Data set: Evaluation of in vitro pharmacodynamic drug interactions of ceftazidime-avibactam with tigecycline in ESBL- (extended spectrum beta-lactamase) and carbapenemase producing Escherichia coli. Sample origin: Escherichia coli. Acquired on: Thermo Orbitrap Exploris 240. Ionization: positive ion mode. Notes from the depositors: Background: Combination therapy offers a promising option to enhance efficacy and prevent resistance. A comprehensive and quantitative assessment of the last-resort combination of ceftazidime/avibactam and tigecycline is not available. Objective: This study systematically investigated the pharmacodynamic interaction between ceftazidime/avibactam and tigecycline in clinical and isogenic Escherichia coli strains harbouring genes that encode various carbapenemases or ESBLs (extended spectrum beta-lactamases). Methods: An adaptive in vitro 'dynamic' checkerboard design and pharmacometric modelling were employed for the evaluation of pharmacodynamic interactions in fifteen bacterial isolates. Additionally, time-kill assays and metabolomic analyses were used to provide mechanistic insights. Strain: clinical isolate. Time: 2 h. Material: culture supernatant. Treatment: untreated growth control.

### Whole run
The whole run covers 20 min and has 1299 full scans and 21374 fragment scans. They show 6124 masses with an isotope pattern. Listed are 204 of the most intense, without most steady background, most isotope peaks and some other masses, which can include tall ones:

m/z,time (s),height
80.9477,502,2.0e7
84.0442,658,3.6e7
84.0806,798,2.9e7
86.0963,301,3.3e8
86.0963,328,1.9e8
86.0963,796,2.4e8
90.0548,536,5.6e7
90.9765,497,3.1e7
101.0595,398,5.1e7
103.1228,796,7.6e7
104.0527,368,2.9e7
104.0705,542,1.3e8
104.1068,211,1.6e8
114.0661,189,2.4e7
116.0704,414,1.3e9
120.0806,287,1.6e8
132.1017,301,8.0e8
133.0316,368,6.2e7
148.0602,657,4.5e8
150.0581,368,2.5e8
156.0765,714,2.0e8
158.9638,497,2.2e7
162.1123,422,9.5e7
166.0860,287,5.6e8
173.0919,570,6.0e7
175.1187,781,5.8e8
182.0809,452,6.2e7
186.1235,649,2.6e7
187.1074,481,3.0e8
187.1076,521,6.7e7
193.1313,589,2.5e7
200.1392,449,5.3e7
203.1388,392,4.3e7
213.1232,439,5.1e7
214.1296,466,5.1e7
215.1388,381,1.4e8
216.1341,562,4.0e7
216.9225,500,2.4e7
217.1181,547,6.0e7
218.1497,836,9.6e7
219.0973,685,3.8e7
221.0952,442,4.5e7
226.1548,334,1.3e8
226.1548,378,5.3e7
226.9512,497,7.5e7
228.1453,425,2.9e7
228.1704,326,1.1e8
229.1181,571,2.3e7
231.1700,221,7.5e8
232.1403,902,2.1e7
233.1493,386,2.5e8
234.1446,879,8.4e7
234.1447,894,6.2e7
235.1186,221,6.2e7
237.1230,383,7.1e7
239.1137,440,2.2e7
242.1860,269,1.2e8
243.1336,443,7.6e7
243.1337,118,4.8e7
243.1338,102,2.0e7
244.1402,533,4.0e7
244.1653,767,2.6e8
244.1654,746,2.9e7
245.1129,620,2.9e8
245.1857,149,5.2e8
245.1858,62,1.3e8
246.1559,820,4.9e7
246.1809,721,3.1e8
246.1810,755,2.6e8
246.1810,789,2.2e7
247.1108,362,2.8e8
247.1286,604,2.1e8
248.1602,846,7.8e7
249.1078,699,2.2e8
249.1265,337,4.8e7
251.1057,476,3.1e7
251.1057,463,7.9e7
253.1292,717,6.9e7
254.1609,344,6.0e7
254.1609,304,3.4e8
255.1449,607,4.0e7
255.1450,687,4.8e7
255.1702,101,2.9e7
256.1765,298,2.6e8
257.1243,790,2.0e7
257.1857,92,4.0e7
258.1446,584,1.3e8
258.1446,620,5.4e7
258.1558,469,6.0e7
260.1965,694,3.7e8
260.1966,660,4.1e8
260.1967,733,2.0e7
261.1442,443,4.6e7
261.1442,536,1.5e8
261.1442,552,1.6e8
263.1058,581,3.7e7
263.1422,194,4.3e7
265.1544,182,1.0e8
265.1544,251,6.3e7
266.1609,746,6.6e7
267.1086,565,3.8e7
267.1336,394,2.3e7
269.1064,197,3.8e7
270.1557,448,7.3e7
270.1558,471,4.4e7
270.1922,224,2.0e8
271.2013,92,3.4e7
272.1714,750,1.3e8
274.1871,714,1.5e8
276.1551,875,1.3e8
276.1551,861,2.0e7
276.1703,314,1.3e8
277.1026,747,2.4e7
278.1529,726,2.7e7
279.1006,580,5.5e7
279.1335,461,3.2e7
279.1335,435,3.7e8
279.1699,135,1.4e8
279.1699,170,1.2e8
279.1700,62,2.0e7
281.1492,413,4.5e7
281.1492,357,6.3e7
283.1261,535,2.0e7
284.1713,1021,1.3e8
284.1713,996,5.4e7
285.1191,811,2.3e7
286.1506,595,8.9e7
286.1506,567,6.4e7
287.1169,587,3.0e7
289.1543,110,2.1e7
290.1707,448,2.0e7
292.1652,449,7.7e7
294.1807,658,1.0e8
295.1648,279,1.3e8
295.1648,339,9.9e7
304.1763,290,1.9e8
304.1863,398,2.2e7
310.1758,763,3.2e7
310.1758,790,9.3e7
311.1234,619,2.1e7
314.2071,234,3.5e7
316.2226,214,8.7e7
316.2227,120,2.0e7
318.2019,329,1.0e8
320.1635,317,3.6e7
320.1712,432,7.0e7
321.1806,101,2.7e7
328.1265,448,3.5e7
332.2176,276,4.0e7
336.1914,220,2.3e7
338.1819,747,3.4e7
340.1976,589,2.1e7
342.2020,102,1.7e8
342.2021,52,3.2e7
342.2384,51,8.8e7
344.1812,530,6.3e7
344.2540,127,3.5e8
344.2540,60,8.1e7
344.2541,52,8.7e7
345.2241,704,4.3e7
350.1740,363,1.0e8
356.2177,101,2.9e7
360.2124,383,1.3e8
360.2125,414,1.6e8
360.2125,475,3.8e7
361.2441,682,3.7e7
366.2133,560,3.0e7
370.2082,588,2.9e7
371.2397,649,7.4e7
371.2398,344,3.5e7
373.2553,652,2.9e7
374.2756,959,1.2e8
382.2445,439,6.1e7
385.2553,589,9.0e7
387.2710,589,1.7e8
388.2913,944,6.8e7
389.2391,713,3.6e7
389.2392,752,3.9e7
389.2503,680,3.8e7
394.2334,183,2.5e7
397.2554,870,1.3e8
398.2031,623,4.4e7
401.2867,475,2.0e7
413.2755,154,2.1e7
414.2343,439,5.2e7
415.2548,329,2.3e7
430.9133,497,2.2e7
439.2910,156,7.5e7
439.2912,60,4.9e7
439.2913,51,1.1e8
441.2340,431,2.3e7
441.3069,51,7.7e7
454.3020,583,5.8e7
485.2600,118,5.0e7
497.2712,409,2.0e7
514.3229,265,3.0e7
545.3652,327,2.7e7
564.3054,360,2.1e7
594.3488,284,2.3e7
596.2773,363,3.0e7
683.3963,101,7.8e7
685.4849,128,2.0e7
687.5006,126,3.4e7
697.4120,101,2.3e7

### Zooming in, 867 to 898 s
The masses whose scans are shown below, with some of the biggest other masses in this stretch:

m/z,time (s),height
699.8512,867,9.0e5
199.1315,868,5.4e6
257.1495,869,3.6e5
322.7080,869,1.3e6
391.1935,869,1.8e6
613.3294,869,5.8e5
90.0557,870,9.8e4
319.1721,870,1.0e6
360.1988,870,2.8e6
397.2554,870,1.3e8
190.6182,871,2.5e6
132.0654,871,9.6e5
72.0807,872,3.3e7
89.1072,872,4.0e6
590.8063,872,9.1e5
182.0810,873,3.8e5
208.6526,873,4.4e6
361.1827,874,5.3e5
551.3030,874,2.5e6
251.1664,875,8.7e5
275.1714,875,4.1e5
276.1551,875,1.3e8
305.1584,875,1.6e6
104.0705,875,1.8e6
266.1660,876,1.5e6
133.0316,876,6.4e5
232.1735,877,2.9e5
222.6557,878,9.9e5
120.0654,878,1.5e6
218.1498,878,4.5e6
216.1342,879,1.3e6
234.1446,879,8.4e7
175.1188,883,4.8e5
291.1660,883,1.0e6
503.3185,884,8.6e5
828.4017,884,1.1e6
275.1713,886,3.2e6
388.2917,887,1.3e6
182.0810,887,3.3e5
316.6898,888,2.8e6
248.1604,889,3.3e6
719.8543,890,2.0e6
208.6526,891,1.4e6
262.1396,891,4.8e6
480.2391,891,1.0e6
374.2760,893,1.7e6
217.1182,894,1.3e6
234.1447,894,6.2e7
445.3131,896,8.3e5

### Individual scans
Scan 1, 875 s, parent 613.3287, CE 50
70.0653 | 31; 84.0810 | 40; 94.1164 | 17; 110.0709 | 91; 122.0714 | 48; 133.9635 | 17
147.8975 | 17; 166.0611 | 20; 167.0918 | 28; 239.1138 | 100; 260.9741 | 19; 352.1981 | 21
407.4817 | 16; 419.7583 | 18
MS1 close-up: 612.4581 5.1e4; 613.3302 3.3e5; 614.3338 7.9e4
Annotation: C26H45N8O9+; most likely C26H44N8O9 as [M+H]+. No structure assigned. Likely class: Polypeptides.
Peak formulas, by exact mass:
- 70.0653 C4H8N+
- 84.0810 C5H10N+
- 110.0709 C5H8N3+
- 122.0714 C6H8N3+
- 166.0611 C7H8N3O2+
- 239.1138 C10H15N4O3+
- 352.1981 C16H26N5O4+

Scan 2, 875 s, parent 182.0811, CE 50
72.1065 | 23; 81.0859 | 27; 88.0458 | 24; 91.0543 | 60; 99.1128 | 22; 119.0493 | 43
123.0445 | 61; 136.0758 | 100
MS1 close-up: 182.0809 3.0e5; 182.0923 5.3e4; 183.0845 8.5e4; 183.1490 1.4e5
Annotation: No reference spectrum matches. Formula: undetermined. Losses from the precursor: CH2O2 to 136.0758. Low-mass fragments fit 136.0758 C8H10NO+, 91.0543 C7H7+.

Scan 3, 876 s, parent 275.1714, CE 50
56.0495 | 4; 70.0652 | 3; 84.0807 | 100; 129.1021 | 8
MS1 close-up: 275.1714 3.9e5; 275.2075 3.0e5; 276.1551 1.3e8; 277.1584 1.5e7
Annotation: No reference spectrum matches. Formula: undetermined. Low-mass fragments fit 129.1021 C6H13N2O+, 84.0807 C5H10N+.

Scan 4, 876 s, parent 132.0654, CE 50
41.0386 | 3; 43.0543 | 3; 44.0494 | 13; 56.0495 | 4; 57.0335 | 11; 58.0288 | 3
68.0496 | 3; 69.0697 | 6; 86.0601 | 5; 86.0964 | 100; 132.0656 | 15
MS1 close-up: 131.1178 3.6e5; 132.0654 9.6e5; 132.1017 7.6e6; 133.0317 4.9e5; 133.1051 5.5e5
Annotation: The ion is C5H10NO3+. Much of the strong signal is not assigned to this ion. The spectrum may be mixed.

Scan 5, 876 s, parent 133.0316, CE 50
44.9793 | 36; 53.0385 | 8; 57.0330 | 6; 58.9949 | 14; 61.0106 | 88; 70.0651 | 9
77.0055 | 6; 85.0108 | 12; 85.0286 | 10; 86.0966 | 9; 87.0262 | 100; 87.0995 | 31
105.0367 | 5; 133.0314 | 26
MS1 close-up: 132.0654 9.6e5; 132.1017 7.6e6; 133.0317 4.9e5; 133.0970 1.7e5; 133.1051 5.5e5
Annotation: C5H9O2S+; most likely C5H8O2S as [M+H]+. No structure assigned. The spectrum may be mixed.
Chance of each structure for C5H8O2S [M+H]+:
- 0.19 3-methylsulfanyloxolan-2-one, CSC1CCOC1=O
- 0.81 other
Peak formulas, by exact mass:
- 44.9793 CHS+ (loss of C4H8O2)
- 53.0385 C4H5+ (loss of CH4O2S)
- 57.0330 C3H5O+ (loss of C2H4OS)
- 58.9949 C2H3S+ (loss of C3H6O2)
- 61.0106 C2H5S+ (loss of C3H4O2)
- 77.0055 C2H5OS+ (loss of C3H4O)
- 85.0108 C4H5S+ (loss of CH4O2)
- 85.0286 C4H5O2+ (loss of CH4S)
- 87.0262 C4H7S+ (loss of CH2O2)
- 105.0367 C4H9OS+ (loss of CO)
- 133.0314 C5H9O2S+ precursor

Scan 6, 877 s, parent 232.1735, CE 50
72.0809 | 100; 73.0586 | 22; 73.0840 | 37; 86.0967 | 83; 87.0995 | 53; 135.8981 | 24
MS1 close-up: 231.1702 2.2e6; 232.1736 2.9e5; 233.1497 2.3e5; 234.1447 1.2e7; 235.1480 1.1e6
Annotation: Tentatively ValylIsoleucine, CCC(C)C(NC(=O)C(N)C(C)C)C(=O)O or a related isomer (C11H22N2O3, [M+H]+). Likely class: Carboxylic acids and derivatives. What was isolated is the M+1 isotope of that ion.

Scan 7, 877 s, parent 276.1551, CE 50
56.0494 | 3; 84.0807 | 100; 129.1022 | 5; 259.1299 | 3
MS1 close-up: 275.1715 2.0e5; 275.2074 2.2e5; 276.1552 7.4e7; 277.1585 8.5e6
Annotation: Tentatively lysylglutamic acid, NCCCCC(N)C(=O)NC(CCC(=O)O)C(=O)O or a related isomer (C11H21N3O5, [M+H]+). Likely class: Carboxylic acids and derivatives.
Peak formulas, by exact mass:
- 84.0807 C5H10N+ (loss of C6H12N2O5)
- 129.1022 C6H13N2O+ (loss of C5H9NO4)

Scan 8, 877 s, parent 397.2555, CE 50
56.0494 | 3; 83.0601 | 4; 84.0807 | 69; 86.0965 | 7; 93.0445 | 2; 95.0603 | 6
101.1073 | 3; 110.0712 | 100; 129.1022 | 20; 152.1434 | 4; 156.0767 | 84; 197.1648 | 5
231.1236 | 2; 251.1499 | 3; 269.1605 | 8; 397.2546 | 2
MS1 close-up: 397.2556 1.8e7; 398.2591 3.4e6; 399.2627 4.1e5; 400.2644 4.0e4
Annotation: Tentatively CC(C)CC(NC(=O)C(Cc1cnc[nH]1)NC(=O)C(N)CCCCN)C(=O)O or a related isomer (C18H32N6O4, [M+H]+). Likely class: Polypeptides.
Peak formulas, by exact mass:
- 84.0807 C5H10N+
- 86.0965 C5H12N+
- 95.0603 C5H7N2+
- 110.0712 C5H8N3+
- 129.1022 C6H13N2O+
- 152.1434 C10H18N+
- 156.0767 C6H10N3O2+
- 197.1648 C11H21N2O+
- 269.1605 C12H21N4O3+ (loss of C6H12N2O)
- 397.2546 C18H33N6O4+ precursor

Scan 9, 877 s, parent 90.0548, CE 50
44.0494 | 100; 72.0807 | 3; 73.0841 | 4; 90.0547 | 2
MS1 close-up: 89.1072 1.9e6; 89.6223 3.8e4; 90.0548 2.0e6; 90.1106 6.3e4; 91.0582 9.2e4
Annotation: Tentatively Alanine, CC(N)C(=O)O (C3H7NO2, [M+H]+). Likely class: Carboxylic acids and derivatives.
Chance of each structure for C3H7NO2 [M+H]+:
- 0.65 Alanine, CC(N)C(=O)O
- 0.06 Sarcosine, CNCC(=O)O
- 0.29 other
Peak formulas, by exact mass:
- 44.0494 C2H6N+ (loss of CH2O2)
- 90.0547 C3H8NO2+ precursor

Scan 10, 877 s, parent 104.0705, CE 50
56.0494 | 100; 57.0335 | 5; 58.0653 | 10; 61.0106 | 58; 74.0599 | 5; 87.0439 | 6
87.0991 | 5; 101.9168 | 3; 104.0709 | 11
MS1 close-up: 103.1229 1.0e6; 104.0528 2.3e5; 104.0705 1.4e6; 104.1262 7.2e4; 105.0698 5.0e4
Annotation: C4H10NO2+; most likely C4H9NO2 as [M+H]+. No structure assigned.
Chance of each structure for C4H9NO2 [M+H]+:
- 0.11 (3-aminooxetan-3-yl)methanol, NC1(CO)COC1
- 0.89 other
Peak formulas, by exact mass:
- 56.0494 C3H6N+ (loss of CH4O2)
- 57.0335 C3H5O+ (loss of CH5NO)
- 58.0653 C3H8N+ (loss of CH2O2)
- 74.0599 C3H8NO+ (loss of CH2O)
- 87.0439 C4H7O2+ (loss of NH3)
- 104.0709 C4H10NO2+ precursor

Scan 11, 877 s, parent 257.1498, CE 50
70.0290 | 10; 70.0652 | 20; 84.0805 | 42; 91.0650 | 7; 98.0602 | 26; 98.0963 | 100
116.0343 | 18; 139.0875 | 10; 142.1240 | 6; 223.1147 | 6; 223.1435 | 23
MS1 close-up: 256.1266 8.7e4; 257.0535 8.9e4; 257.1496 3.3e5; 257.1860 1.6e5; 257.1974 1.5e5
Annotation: Tentative composition C12H21N2O4+. The spectrum may be mixed.
Peak formulas, by exact mass:
- 70.0290 C3H4NO+ (loss of C9H17NO3)
- 70.0652 C4H8N+ (loss of C8H13NO4)
- 84.0805 C5H10N+ (loss of C7H11NO4)
- 98.0602 C5H8NO+ (loss of C7H13NO3)
- 98.0963 C6H12N+ (loss of C6H9NO4)
- 116.0343 C4H6NO3+ (loss of C8H15NO)

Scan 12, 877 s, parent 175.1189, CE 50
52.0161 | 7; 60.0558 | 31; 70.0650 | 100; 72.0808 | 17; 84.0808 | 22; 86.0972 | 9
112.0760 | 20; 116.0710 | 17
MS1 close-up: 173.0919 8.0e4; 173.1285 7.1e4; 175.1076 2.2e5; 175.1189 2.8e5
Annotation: Likely Arginine, NC(N)=NCCCC(N)C(=O)O (C6H14N4O2, [M+H]+). Likely class: Carboxylic acids and derivatives.
Chance of each structure for C6H14N4O2 [M+H]+:
- 0.79 Arginine, NC(N)=NCCCC(N)C(=O)O
- 0.21 other
Peak formulas, by exact mass:
- 70.0650 C4H8N+ (loss of C2H7N3O2)
- 72.0808 C4H10N+ (loss of C2H5N3O2)
- 84.0808 C5H10N+ (loss of CH5N3O2)
- 86.0972 C5H12N+ (loss of CH3N3O2)
- 116.0710 C5H10NO2+ (loss of CH5N3)

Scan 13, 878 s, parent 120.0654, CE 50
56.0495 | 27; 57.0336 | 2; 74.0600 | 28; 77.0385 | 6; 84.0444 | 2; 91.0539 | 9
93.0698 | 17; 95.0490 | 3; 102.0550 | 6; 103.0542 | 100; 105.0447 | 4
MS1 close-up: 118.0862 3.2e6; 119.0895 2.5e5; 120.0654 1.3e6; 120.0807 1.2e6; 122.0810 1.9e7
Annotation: The ion is C4H10NO3+.

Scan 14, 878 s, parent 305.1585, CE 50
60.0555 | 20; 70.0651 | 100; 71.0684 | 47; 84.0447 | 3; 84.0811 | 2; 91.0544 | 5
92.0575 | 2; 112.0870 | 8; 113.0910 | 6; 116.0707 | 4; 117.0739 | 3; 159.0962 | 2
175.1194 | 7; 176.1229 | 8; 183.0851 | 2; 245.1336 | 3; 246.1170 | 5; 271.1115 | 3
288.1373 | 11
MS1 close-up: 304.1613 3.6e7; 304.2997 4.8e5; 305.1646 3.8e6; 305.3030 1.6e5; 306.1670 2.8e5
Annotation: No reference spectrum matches. Formula: undetermined. Low-mass fragments fit 112.0870 C5H10N3+, 91.0544 C7H7+, 70.0651 C4H8N+. The spectrum may be mixed.

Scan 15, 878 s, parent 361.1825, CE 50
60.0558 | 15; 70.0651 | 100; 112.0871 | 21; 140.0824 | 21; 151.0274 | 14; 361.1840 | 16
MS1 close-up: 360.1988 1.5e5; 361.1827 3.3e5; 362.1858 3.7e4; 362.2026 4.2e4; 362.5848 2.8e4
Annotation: Tentative composition C13H25N6O6+.
Chance of each structure for C13H24N6O6 [M+H]+:
- 0.26 Arg-Gly-Glu, NC(N)=NCCCC(N)C(=O)NCC(=O)NC(CCC(=O)O)C(=O)O
- 0.03 Arg-Asp-Ala, CC(NC(=O)C(CC(=O)O)NC(=O)C(N)CCCN=C(N)N)C(=O)O
- 0.71 other
Peak formulas, by exact mass:
- 70.0651 C4H8N+
- 112.0871 C5H10N3+
- 140.0824 C6H10N3O+
- 361.1840 C13H25N6O6+ precursor

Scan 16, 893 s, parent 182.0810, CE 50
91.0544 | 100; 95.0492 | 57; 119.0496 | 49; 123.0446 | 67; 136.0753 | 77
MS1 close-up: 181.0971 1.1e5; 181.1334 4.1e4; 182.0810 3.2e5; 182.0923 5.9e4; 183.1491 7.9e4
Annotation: C9H11NO3, seen as [M+H]+. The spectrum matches Tyrosine, NC(Cc1ccc(O)cc1)C(=O)O (MSI level 2). (Carboxylic acids and derivatives).
Peak formulas, by exact mass:
- 91.0544 C7H7+ benzyl/tropylium
- 95.0492 C6H7O+ (loss of C3H5NO2)
- 119.0496 C8H7O+ (loss of CH5NO2)
- 123.0446 C7H7O2+ (loss of C2H5NO)
- 136.0753 C8H10NO+ tyrosine immonium

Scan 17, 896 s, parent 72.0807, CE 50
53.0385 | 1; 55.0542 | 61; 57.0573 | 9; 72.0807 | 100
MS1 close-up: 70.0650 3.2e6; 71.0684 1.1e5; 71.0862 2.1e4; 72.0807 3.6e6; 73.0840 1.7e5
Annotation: The ion is C4H10N+. May be an in-source fragment.
Peak formulas, by exact mass:
- 55.0542 C4H7+ (loss of NH3)
- 72.0807 C4H10N+ precursor

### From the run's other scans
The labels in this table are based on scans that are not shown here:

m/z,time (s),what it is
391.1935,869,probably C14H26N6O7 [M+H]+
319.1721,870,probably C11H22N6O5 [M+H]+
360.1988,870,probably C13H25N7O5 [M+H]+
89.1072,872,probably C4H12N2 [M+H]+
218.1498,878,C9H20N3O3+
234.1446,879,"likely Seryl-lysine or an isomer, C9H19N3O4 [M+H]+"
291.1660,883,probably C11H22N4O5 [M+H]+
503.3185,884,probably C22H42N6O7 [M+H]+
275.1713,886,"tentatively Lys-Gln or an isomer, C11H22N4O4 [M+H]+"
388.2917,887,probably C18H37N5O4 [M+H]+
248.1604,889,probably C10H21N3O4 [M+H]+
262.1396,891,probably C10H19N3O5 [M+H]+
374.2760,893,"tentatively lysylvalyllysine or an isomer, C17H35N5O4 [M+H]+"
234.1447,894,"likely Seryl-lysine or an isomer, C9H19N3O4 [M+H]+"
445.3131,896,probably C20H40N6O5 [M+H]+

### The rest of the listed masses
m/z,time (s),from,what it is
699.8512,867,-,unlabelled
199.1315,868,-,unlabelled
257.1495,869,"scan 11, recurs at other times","tentatively C12H21N2O4+ (the spectrum may be mixed) (perhaps background, or a peak's tail)"
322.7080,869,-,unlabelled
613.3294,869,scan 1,probably C26H44N8O9 [M+H]+
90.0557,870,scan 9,"tentatively Alanine, C3H7NO2 [M+H]+"
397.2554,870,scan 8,"tentatively CC(C)CC(NC(=O)C(Cc1cnc[nH]1)NC(=O)C(N)CCCCN)C(=O)O or an isomer, C18H32N6O4 [M+H]+"
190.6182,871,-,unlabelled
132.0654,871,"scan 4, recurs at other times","probably C5H10NO3+ (the spectrum may be mixed) (perhaps background, or a peak's tail)"
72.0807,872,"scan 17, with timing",probably [M+H-NH3]+ of the molecule that gives 89.1072 (C4H12N2)
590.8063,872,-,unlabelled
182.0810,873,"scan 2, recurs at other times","unlabelled (perhaps background, or a peak's tail)"
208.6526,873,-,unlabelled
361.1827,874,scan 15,tentatively C13H25N6O6+
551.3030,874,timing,probably [2M+H]+ of the molecule that gives 276.1551 (tentatively lysylglutamic acid or an isomer)
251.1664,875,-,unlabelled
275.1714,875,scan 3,unlabelled
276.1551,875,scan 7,"tentatively lysylglutamic acid or an isomer, C11H21N3O5 [M+H]+"
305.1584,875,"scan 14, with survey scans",probably an isotope peak of 304.1612
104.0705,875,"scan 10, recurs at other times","probably C4H9NO2 [M+H]+ (perhaps background, or a peak's tail)"
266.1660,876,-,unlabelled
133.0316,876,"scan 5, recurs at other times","probably C5H8O2S [M+H]+ (the spectrum may be mixed) (perhaps background, or a peak's tail)"
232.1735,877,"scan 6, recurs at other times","perhaps an isotope peak of C11H23N2O3+ (perhaps background, or a peak's tail)"
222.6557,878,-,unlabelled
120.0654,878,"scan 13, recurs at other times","probably C4H10NO3+ (perhaps background, or a peak's tail)"
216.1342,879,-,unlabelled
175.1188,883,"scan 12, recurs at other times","likely Arginine, C6H14N4O2 [M+H]+ (perhaps background, or a peak's tail)"
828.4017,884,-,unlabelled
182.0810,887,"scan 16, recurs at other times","putatively Tyrosine, C9H11NO3 [M+H]+ (perhaps background, or a peak's tail)"
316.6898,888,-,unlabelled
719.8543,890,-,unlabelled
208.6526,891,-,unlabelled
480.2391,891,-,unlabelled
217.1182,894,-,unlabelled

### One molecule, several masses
- At 872 s, 2 masses probably come from one molecule, C4H12N2: 89.1072 [M+H]+ and 72.0807 [M+H-NH3]+.
- At 875 s, 2 masses probably come from one molecule, tentatively lysylglutamic acid or an isomer (C11H21N3O5): 276.1551 [M+H]+ and 551.3030 [2M+H]+.